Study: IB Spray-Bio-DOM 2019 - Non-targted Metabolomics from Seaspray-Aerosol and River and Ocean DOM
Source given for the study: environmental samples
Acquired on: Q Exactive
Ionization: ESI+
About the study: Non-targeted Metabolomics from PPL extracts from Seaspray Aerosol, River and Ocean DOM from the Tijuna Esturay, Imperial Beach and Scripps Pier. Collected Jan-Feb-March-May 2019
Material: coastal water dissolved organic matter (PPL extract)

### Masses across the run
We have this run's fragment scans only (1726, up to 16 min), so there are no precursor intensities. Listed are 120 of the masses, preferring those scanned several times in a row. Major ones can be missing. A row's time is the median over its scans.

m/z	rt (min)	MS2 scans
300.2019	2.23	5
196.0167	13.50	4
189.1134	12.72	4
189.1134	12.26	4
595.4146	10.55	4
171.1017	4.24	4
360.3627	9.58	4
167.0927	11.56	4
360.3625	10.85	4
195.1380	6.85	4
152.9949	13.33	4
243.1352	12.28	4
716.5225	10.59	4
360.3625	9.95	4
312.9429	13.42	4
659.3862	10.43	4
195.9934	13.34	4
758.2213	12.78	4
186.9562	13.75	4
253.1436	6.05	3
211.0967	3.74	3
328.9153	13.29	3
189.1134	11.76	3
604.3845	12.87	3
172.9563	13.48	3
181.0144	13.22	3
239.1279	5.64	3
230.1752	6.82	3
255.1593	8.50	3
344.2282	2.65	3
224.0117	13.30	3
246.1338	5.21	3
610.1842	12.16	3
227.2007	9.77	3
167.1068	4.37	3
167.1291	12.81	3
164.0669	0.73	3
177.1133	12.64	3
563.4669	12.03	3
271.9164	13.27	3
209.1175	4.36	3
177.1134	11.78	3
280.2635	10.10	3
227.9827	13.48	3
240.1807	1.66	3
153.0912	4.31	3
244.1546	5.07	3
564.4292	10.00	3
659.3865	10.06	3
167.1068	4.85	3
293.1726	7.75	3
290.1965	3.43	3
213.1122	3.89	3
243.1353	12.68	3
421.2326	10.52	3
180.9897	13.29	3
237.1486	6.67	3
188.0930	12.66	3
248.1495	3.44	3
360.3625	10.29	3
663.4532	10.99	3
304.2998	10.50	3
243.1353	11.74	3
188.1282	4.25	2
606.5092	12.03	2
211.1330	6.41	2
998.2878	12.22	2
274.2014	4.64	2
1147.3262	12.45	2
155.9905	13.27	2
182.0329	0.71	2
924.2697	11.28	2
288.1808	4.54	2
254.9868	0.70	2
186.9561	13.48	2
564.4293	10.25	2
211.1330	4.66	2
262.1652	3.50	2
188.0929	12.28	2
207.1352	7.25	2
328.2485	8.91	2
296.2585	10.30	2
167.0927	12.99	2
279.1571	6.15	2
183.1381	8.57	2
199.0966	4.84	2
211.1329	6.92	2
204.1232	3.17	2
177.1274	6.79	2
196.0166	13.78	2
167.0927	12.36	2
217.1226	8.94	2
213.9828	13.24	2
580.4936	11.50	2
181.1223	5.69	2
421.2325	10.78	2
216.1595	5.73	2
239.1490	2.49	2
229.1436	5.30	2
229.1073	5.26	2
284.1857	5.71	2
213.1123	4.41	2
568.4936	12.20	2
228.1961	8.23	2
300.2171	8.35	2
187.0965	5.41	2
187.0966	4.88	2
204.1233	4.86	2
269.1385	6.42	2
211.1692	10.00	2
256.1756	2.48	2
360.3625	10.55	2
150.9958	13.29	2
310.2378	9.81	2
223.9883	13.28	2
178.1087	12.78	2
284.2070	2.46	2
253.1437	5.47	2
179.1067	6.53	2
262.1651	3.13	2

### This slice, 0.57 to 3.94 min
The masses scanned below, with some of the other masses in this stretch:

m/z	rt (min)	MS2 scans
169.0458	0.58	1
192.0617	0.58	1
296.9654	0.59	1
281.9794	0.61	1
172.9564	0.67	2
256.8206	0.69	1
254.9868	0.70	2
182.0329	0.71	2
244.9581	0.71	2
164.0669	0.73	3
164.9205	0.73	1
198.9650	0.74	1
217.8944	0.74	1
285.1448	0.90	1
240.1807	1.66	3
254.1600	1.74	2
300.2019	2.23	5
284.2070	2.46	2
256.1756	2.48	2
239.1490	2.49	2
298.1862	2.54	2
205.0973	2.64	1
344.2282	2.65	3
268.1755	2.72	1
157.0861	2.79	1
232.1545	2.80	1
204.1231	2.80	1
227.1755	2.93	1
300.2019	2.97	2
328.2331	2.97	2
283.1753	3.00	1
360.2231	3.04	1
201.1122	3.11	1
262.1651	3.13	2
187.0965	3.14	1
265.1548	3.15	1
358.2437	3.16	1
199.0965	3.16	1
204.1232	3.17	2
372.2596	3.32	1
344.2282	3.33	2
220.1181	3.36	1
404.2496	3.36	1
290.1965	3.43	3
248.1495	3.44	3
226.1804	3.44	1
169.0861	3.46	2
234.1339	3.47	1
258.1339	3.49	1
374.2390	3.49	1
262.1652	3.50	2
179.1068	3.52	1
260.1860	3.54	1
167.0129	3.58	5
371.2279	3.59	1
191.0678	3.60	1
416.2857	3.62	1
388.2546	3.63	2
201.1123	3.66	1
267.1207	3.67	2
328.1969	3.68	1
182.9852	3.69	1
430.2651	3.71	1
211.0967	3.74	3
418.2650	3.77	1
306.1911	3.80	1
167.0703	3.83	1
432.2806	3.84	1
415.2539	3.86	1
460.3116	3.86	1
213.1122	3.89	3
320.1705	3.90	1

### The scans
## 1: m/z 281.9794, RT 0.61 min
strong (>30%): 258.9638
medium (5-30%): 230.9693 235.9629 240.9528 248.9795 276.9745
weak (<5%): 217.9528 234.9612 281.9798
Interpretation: Likely inorganic or metal-containing ion. Confidence 0.65.

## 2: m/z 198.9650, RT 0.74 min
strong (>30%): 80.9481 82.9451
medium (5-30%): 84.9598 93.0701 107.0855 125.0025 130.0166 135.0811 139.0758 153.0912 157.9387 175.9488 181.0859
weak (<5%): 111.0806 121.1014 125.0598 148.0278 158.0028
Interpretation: Formula: undetermined. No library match.

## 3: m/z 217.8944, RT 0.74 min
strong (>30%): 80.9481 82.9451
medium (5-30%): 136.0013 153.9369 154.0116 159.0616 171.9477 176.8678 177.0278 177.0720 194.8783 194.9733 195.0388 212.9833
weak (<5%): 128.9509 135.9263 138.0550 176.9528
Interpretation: Likely inorganic or metal-containing ion. Confidence 0.65.

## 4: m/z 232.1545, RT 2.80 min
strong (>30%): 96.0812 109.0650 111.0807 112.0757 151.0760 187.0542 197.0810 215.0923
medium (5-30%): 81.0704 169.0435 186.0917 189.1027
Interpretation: Tentative composition C11H22NO4+. Confidence 0.61.
Assigned peaks:
  m/z 151.0760 C9H11O2+
  m/z 112.0757 C6H10NO+
  m/z 111.0807 C7H11O+
  m/z 109.0650 C7H9O+
  m/z 96.0812 C6H10N+
  m/z 81.0704 C6H9+

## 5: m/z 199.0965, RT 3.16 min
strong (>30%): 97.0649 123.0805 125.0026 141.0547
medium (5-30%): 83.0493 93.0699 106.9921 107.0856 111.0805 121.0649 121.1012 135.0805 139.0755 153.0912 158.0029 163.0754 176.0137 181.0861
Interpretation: The ion is C10H15O4+. Confidence 1.00.
Assigned peaks:
  m/z 181.0861 C10H13O3+
  m/z 163.0754 C10H11O2+
  m/z 153.0912 C9H13O2+
  m/z 141.0547 C7H9O3+
  m/z 139.0755 C8H11O2+
  m/z 135.0805 C9H11O+
  m/z 123.0805 C8H11O+
  m/z 121.1012 C9H13+
  m/z 121.0649 C8H9O+
  m/z 111.0805 C7H11O+
  m/z 107.0856 C8H11+
  m/z 97.0649 C6H9O+
  m/z 93.0699 C7H9+
  m/z 83.0493 C5H7O+

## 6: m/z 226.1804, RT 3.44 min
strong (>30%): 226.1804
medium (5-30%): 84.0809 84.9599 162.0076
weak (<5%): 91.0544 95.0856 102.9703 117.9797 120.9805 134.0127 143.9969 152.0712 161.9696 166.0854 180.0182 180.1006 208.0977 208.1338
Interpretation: Tentative composition C13H24NO2+.

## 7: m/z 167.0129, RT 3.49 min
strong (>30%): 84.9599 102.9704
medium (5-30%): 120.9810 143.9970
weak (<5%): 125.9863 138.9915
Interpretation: Likely inorganic or metal-containing ion. Confidence 0.80.

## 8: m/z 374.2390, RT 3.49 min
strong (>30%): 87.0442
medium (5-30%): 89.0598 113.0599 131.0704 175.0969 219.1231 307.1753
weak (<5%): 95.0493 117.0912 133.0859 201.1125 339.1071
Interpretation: Likely formula C15H32O9 ([M+NH4]+, ion C15H36NO9+). Confidence 0.87. Class: Organooxygen compounds. This scan alone may not settle the call.
Assigned peaks:
  m/z 307.1753 C14H27O7+
  m/z 175.0969 C8H15O4+
  m/z 133.0859 C6H13O3+
  m/z 131.0704 C6H11O3+
  m/z 113.0599 C6H9O2+
  m/z 89.0598 C4H9O2+
  m/z 87.0442 C4H7O2+
Candidates for C15H32O9 [M+NH4]+, with the chance of each:
  OCCOCCOCCOCCOCCOCCOCC(O)CO: 0.13
  none of these: 0.87

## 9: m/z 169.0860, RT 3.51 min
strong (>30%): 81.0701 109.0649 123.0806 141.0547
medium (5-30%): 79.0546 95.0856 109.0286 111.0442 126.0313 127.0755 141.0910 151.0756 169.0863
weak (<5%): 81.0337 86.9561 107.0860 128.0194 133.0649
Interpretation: The ion is C9H13O3+. Confidence 1.00.
Assigned peaks:
  m/z 169.0863 precursor
  m/z 151.0756 C9H11O2+
  m/z 141.0910 C8H13O2+
  m/z 141.0547 C7H9O3+
  m/z 127.0755 C7H11O2+
  m/z 123.0806 C8H11O+
  m/z 111.0442 C6H7O2+
  m/z 109.0649 C7H9O+
  m/z 109.0286 C6H5O2+
  m/z 95.0856 C7H11+
  m/z 81.0701 C6H9+
  m/z 79.0546 C6H7+

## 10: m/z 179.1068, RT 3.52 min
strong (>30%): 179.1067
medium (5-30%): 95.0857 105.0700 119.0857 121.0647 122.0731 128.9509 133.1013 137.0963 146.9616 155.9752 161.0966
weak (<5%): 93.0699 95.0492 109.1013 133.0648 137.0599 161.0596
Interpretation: The ion is C11H15O2+. Confidence 1.00. Class: Organooxygen compounds.
Assigned peaks:
  m/z 179.1067 precursor
  m/z 161.0966 C11H13O+
  m/z 137.0963 C9H13O+
  m/z 137.0599 C8H9O2+
  m/z 133.1013 C10H13+
  m/z 133.0648 C9H9O+
  m/z 122.0731 C8H10O+•
  m/z 121.0647 C8H9O+
  m/z 119.0857 C9H11+
  m/z 109.1013 C8H13+
  m/z 105.0700 C8H9+
  m/z 95.0857 C7H11+
  m/z 95.0492 C6H7O+
  m/z 93.0699 C7H9+

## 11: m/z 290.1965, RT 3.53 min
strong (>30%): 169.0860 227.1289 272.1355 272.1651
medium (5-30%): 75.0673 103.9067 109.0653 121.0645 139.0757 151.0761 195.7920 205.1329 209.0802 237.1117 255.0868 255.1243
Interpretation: The ion is C14H28NO5+. Another ion of the same compound would help confirm this.

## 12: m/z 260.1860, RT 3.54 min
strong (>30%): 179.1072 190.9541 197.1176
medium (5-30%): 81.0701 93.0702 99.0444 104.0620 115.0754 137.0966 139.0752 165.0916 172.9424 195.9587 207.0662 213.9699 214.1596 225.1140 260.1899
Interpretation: Small ions: 115.0754 C6H11O2+, 99.0444 C5H7O2+, 81.0701 C6H9+. Formula: undetermined. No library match.

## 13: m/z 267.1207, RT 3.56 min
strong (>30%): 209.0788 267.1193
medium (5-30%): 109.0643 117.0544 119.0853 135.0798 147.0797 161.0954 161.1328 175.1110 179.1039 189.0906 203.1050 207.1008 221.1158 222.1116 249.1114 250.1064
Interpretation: Tentative composition C12H20NaO5+. The call may need more than this one scan. Confidence 0.55.
Assigned peaks:
  m/z 267.1193 precursor
  m/z 221.1158 C11H18NaO3+
  m/z 209.0788 C9H14NaO4+
  m/z 207.1008 C12H15O3+
  m/z 203.1050 C11H16NaO2+
  m/z 189.0906 C12H13O2+
  m/z 179.1039 C9H16NaO2+
  m/z 175.1110 C12H15O+
  m/z 161.0954 C11H13O+
  m/z 147.0797 C10H11O+
  m/z 135.0798 C9H11O+
  m/z 119.0853 C9H11+
  m/z 117.0544 C5H9O3+
  m/z 109.0643 C7H9O+

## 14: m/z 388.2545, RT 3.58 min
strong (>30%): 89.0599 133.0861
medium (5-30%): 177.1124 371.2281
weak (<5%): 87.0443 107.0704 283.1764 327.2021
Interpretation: Tentatively Octaethylene glycol, OCCOCCOCCOCCOCCOCCOCCOCCO (C16H34O9, [M+NH4]+). Confidence 0.59.
Assigned peaks:
  m/z 371.2281 C16H35O9+
  m/z 177.1124 C8H17O4+
  m/z 133.0861 C6H13O3+
  m/z 89.0599 C4H9O2+
  m/z 87.0443 C4H7O2+
Candidates for C16H34O9 [M+NH4]+, with the chance of each:
  Octaethylene glycol, OCCOCCOCCOCCOCCOCCOCCOCCO: 0.59
  none of these: 0.41

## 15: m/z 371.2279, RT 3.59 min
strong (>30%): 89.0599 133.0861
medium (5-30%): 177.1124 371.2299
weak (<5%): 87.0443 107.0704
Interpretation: Comes out with scan 14, and together they fit one molecule, C16H34O9, as [M+NH4]+ there and [M+H]+ here. Tentatively Octaethylene glycol, OCCOCCOCCOCCOCCOCCOCCOCCO (C16H34O9, [M+H]+). Confidence 0.70.
Assigned peaks:
  m/z 371.2299 precursor
  m/z 177.1124 C8H17O4+
  m/z 133.0861 C6H13O3+
  m/z 89.0599 C4H9O2+
Candidates for C16H34O9 [M+H]+, with the chance of each:
  Octaethylene glycol, OCCOCCOCCOCCOCCOCCOCCOCCO: 0.70
  none of these: 0.30

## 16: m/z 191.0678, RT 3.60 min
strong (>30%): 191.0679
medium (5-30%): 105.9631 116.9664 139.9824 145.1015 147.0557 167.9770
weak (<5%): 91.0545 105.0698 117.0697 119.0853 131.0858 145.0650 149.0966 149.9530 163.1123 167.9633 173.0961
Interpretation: The ion is C9H12NaO3+. Another ion of the same compound would help confirm this.

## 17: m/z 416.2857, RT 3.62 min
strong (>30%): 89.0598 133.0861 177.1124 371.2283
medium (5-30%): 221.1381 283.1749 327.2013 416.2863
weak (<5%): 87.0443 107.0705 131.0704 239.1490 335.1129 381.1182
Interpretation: Likely formula C18H38O9 ([M+NH4]+, ion C18H42NO9+). Confidence 0.83. Class: Organooxygen compounds.
Assigned peaks:
  m/z 416.2863 precursor
  m/z 371.2283 C16H35O9+
  m/z 327.2013 C14H31O8+
  m/z 283.1749 C12H27O7+
  m/z 221.1381 C10H21O5+
  m/z 177.1124 C8H17O4+
  m/z 133.0861 C6H13O3+
  m/z 89.0598 C4H9O2+
Candidates for C18H38O9 [M+NH4]+, with the chance of each:
  3,6,9,12,15,18,21,24-octaoxahexacosan-1-ol, CCOCCOCCOCCOCCOCCOCCOCCOCCO: 0.41
  none of these: 0.59

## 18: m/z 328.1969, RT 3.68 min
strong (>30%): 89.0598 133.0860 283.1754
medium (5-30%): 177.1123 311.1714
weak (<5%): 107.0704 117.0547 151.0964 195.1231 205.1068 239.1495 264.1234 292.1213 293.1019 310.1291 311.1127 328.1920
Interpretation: [M+NH4]+ of C13H26O8, probably O=COCCOCCOCCOCCOCCOCCO. Confidence 0.71.
Assigned peaks:
  m/z 283.1754 C12H27O7+
  m/z 177.1123 C8H17O4+ (*CCOCCOCCOCCO)
  m/z 133.0860 C6H13O3+ (*CCOCCOCCO)
  m/z 89.0598 C4H9O2+ (*CCOCCO)
Candidates for C13H26O8 [M+NH4]+, with the chance of each:
  O=COCCOCCOCCOCCOCCOCCO: 0.71
  none of these: 0.29

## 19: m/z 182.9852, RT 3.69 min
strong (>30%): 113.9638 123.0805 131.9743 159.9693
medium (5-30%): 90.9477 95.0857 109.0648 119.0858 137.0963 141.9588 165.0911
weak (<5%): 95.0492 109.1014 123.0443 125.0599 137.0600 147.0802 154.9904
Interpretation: Likely inorganic or metal-containing ion. This scan alone may not settle the call. Confidence 0.78.

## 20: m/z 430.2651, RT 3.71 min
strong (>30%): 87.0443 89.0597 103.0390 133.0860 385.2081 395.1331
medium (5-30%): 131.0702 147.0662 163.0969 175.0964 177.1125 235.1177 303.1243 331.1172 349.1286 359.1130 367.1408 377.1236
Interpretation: Likely formula C18H36O10 ([M+NH4]+, ion C18H40NO10+). Confidence 0.90.
Assigned peaks:
  m/z 385.2081 C16H33O10+
  m/z 235.1177 C10H19O6+
  m/z 177.1125 C8H17O4+
  m/z 175.0964 C8H15O4+
  m/z 163.0969 C7H15O4+
  m/z 147.0662 C6H11O4+
  m/z 133.0860 C6H13O3+
  m/z 131.0702 C6H11O3+
  m/z 103.0390 C4H7O3+
  m/z 89.0597 C4H9O2+
  m/z 87.0443 C4H7O2+
Candidates for C18H36O10 [M+NH4]+, with the chance of each:
  CCOC(=O)COCCOCCOCCOCCOCCOCCOCCO: 0.35
  COC(=O)CCOCCOCCOCCOCCOCCOCCOCCO: 0.13
  none of these: 0.52

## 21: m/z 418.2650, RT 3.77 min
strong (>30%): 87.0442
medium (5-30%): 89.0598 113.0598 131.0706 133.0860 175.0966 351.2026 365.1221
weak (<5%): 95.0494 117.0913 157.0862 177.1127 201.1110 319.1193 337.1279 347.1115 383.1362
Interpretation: Tentatively COC(O)COCCOCCOCCOCCOCCOCCOCCO or a related isomer (C17H36O10, [M+NH4]+). Confidence 0.50.
Assigned peaks:
  m/z 351.2026 C16H31O8+
  m/z 175.0966 C8H15O4+
  m/z 133.0860 C6H13O3+
  m/z 131.0706 C6H11O3+
  m/z 113.0598 C6H9O2+
  m/z 89.0598 C4H9O2+
  m/z 87.0442 C4H7O2+
Candidates for C17H36O10 [M+NH4]+, with the chance of each:
  COC(O)COCCOCCOCCOCCOCCOCCOCCO: 0.17
  none of these: 0.83

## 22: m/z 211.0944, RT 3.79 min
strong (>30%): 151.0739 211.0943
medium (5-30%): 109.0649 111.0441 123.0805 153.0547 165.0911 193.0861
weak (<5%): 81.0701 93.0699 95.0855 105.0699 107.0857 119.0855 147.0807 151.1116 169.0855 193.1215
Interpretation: Tentative composition C9H16NaO4+. The call may need more than this one scan. Confidence 0.76.
Assigned peaks:
  m/z 211.0943 precursor
  m/z 169.0855 C9H13O3+
  m/z 151.0739 C7H12NaO2+
  m/z 123.0805 C8H11O+
  m/z 119.0855 C9H11+
  m/z 111.0441 C6H7O2+
  m/z 109.0649 C7H9O+
  m/z 107.0857 C8H11+
  m/z 105.0699 C8H9+
  m/z 95.0855 C7H11+
  m/z 93.0699 C7H9+
  m/z 81.0701 C6H9+

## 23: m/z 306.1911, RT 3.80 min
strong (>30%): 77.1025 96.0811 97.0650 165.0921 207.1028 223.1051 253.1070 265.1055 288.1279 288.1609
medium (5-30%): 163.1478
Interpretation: Tentative composition C14H28NO6+. Another ion of the same compound would help confirm this.

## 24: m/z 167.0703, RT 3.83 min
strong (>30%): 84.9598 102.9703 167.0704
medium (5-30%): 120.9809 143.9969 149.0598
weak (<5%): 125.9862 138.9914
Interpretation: The ion is C9H11O3+. Possibly formed in the source. Some main peaks are unassigned, so the spectrum may be mixed.

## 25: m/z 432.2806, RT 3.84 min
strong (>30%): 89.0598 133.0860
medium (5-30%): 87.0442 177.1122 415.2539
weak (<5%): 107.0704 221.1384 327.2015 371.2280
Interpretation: [M+NH4]+ of C18H38O10, probably Nonaethylene glycol, OCCOCCOCCOCCOCCOCCOCCOCCOCCO. Confidence 0.72.
Assigned peaks:
  m/z 415.2539 C18H39O10+
  m/z 177.1122 C8H17O4+ (*CCOCCOCCOCCO)
  m/z 133.0860 C6H13O3+ (*CCOCCOCCO)
  m/z 89.0598 C4H9O2+ (*CCOCCO)
  m/z 87.0442 C4H7O2+
Candidates for C18H38O10 [M+NH4]+, with the chance of each:
  Nonaethylene glycol, OCCOCCOCCOCCOCCOCCOCCOCCOCCO: 0.72
  none of these: 0.28

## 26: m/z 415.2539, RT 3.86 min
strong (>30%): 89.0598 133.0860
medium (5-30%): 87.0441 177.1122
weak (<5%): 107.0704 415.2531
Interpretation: Elutes with scan 25, and the two masses fit one molecule, C18H38O10, as [M+NH4]+ there and [M+H]+ here. Formula C18H38O10, ion [M+H]+. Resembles Nonaethylene glycol (OCCOCCOCCOCCOCCOCCOCCOCCOCCO) but not peak for peak; possibly an isomer. (Organic oxygen compounds > Organooxygen compounds).
Assigned peaks:
  m/z 415.2531 precursor
  m/z 177.1122 C8H17O4+
  m/z 133.0860 C6H13O3+
  m/z 107.0704 C4H11O3+
  m/z 89.0598 C4H9O2+
  m/z 87.0441 C4H7O2+

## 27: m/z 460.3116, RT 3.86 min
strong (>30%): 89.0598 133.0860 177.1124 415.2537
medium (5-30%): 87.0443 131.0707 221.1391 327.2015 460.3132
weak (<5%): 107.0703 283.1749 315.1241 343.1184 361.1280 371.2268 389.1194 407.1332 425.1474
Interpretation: Tentatively PEG-10EO, CCOCCOCCOCCOCCOCCOCCOCCOCCOCCO (C20H42O10, [M+NH4]+). Confidence 0.54.
Assigned peaks:
  m/z 460.3132 precursor
  m/z 415.2537 C18H39O10+
  m/z 327.2015 C14H31O8+
  m/z 283.1749 C12H27O7+
  m/z 221.1391 C10H21O5+
  m/z 177.1124 C8H17O4+
  m/z 133.0860 C6H13O3+
  m/z 131.0707 C6H11O3+
  m/z 107.0703 C4H11O3+
  m/z 89.0598 C4H9O2+
  m/z 87.0443 C4H7O2+
Candidates for C20H42O10 [M+NH4]+, with the chance of each:
  PEG-10EO, CCOCCOCCOCCOCCOCCOCCOCCOCCOCCO: 0.54
  none of these: 0.46

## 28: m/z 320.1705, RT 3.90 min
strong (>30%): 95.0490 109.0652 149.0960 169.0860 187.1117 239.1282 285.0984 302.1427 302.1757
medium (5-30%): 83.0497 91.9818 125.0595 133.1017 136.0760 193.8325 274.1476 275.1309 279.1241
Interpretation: Small ions: 169.0860 C9H13O3+, 125.0595 C7H9O2+, 109.0652 C7H9O+, 95.0490 C6H7O+, 83.0497 C5H7O+. Formula: undetermined. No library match.

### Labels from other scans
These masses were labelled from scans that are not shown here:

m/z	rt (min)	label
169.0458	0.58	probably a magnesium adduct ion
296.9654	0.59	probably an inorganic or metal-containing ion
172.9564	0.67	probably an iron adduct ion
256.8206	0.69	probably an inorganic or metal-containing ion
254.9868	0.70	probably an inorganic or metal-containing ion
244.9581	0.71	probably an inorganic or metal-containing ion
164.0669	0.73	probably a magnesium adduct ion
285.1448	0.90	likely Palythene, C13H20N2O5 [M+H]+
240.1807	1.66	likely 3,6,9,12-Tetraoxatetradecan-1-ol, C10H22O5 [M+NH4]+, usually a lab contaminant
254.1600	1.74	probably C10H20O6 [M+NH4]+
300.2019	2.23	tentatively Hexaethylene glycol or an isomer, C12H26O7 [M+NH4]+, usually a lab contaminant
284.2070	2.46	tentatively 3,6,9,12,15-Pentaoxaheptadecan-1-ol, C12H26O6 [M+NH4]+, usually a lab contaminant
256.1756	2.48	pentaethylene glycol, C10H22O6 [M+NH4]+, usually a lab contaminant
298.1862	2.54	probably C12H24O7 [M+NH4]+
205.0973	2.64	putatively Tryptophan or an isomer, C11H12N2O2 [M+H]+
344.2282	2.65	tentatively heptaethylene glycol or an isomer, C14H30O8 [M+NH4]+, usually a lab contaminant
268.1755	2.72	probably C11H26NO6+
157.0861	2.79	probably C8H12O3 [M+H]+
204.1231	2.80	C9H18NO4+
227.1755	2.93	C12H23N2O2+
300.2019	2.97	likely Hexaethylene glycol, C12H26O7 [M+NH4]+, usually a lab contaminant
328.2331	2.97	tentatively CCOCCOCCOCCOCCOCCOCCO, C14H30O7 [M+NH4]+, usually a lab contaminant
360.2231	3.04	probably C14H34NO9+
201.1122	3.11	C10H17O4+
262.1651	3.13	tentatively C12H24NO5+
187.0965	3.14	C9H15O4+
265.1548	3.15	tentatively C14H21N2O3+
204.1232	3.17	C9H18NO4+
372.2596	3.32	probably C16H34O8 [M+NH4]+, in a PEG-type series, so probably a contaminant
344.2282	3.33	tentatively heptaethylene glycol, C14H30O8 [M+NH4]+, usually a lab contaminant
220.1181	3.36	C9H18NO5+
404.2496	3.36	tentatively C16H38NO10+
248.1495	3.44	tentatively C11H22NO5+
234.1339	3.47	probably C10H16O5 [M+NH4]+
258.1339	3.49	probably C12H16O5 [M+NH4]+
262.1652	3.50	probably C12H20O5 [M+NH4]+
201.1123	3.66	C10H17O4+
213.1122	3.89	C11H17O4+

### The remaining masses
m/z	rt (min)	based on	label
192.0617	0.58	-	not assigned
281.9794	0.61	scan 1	probably an inorganic or metal-containing ion
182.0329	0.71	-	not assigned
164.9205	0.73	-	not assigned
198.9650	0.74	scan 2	not assigned
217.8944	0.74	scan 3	probably an inorganic or metal-containing ion
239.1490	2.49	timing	probably [M+H]+ of the molecule that gives 256.1756 (pentaethylene glycol), usually a lab contaminant
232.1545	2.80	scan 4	tentatively C11H22NO4+
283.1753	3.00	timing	probably [M+H]+ of the molecule that gives 300.2019 (likely Hexaethylene glycol), usually a lab contaminant
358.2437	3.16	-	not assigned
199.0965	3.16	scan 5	C10H15O4+
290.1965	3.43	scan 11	probably C14H28NO5+
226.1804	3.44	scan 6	tentatively C13H24NO2+
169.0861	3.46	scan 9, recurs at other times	C9H13O3+ (perhaps background, or a peak's tail)
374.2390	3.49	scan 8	probably C15H32O9 [M+NH4]+
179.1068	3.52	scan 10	C11H15O2+
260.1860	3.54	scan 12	not assigned
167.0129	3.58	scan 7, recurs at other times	probably an inorganic or metal-containing ion (perhaps background, or a peak's tail)
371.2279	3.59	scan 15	tentatively Octaethylene glycol, C16H34O9 [M+H]+, usually a lab contaminant
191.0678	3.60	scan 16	probably C9H12NaO3+
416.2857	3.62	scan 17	probably C18H38O9 [M+NH4]+, in a PEG-type series, so probably a contaminant
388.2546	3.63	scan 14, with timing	probably [M+NH4]+ of the molecule that gives 371.2279 (tentatively Octaethylene glycol), usually a lab contaminant
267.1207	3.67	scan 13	tentatively C12H20NaO5+
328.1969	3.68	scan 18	likely O=COCCOCCOCCOCCOCCOCCO, C13H26O8 [M+NH4]+, usually a lab contaminant
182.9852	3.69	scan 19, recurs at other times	probably an inorganic or metal-containing ion (perhaps background, or a peak's tail)
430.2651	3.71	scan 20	probably C18H36O10 [M+NH4]+
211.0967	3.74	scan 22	tentatively C9H16NaO4+
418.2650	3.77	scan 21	tentatively COC(O)COCCOCCOCCOCCOCCOCCOCCO or an isomer, C17H36O10 [M+NH4]+, usually a lab contaminant
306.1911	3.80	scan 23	tentatively C14H28NO6+
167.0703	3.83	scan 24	probably C9H11O3+ (the spectrum may be mixed)
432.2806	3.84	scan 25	likely Nonaethylene glycol, C18H38O10 [M+NH4]+, usually a lab contaminant
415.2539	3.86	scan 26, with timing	probably [M+H]+ of the molecule that gives 432.2806 (likely Nonaethylene glycol), usually a lab contaminant
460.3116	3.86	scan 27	tentatively PEG-10EO, C20H42O10 [M+NH4]+, usually a lab contaminant
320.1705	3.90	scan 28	not assigned

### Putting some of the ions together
- At 2.48 min, 2 masses probably come from one molecule, pentaethylene glycol (C10H22O6), usually a lab contaminant: 256.1756 [M+NH4]+ and 239.1490 [M+H]+.
- At 2.97 min, 2 masses probably come from one molecule, likely Hexaethylene glycol (C12H26O7), usually a lab contaminant: 300.2019 [M+NH4]+ and 283.1753 [M+H]+.
- At 3.59 min, 2 masses probably come from one molecule, tentatively Octaethylene glycol (C16H34O9), usually a lab contaminant: 371.2279 [M+H]+ and 388.2546 [M+NH4]+.
- At 3.84 min, 2 masses probably come from one molecule, likely Nonaethylene glycol (C18H38O10), usually a lab contaminant: 432.2806 [M+NH4]+ and 415.2539 [M+H]+.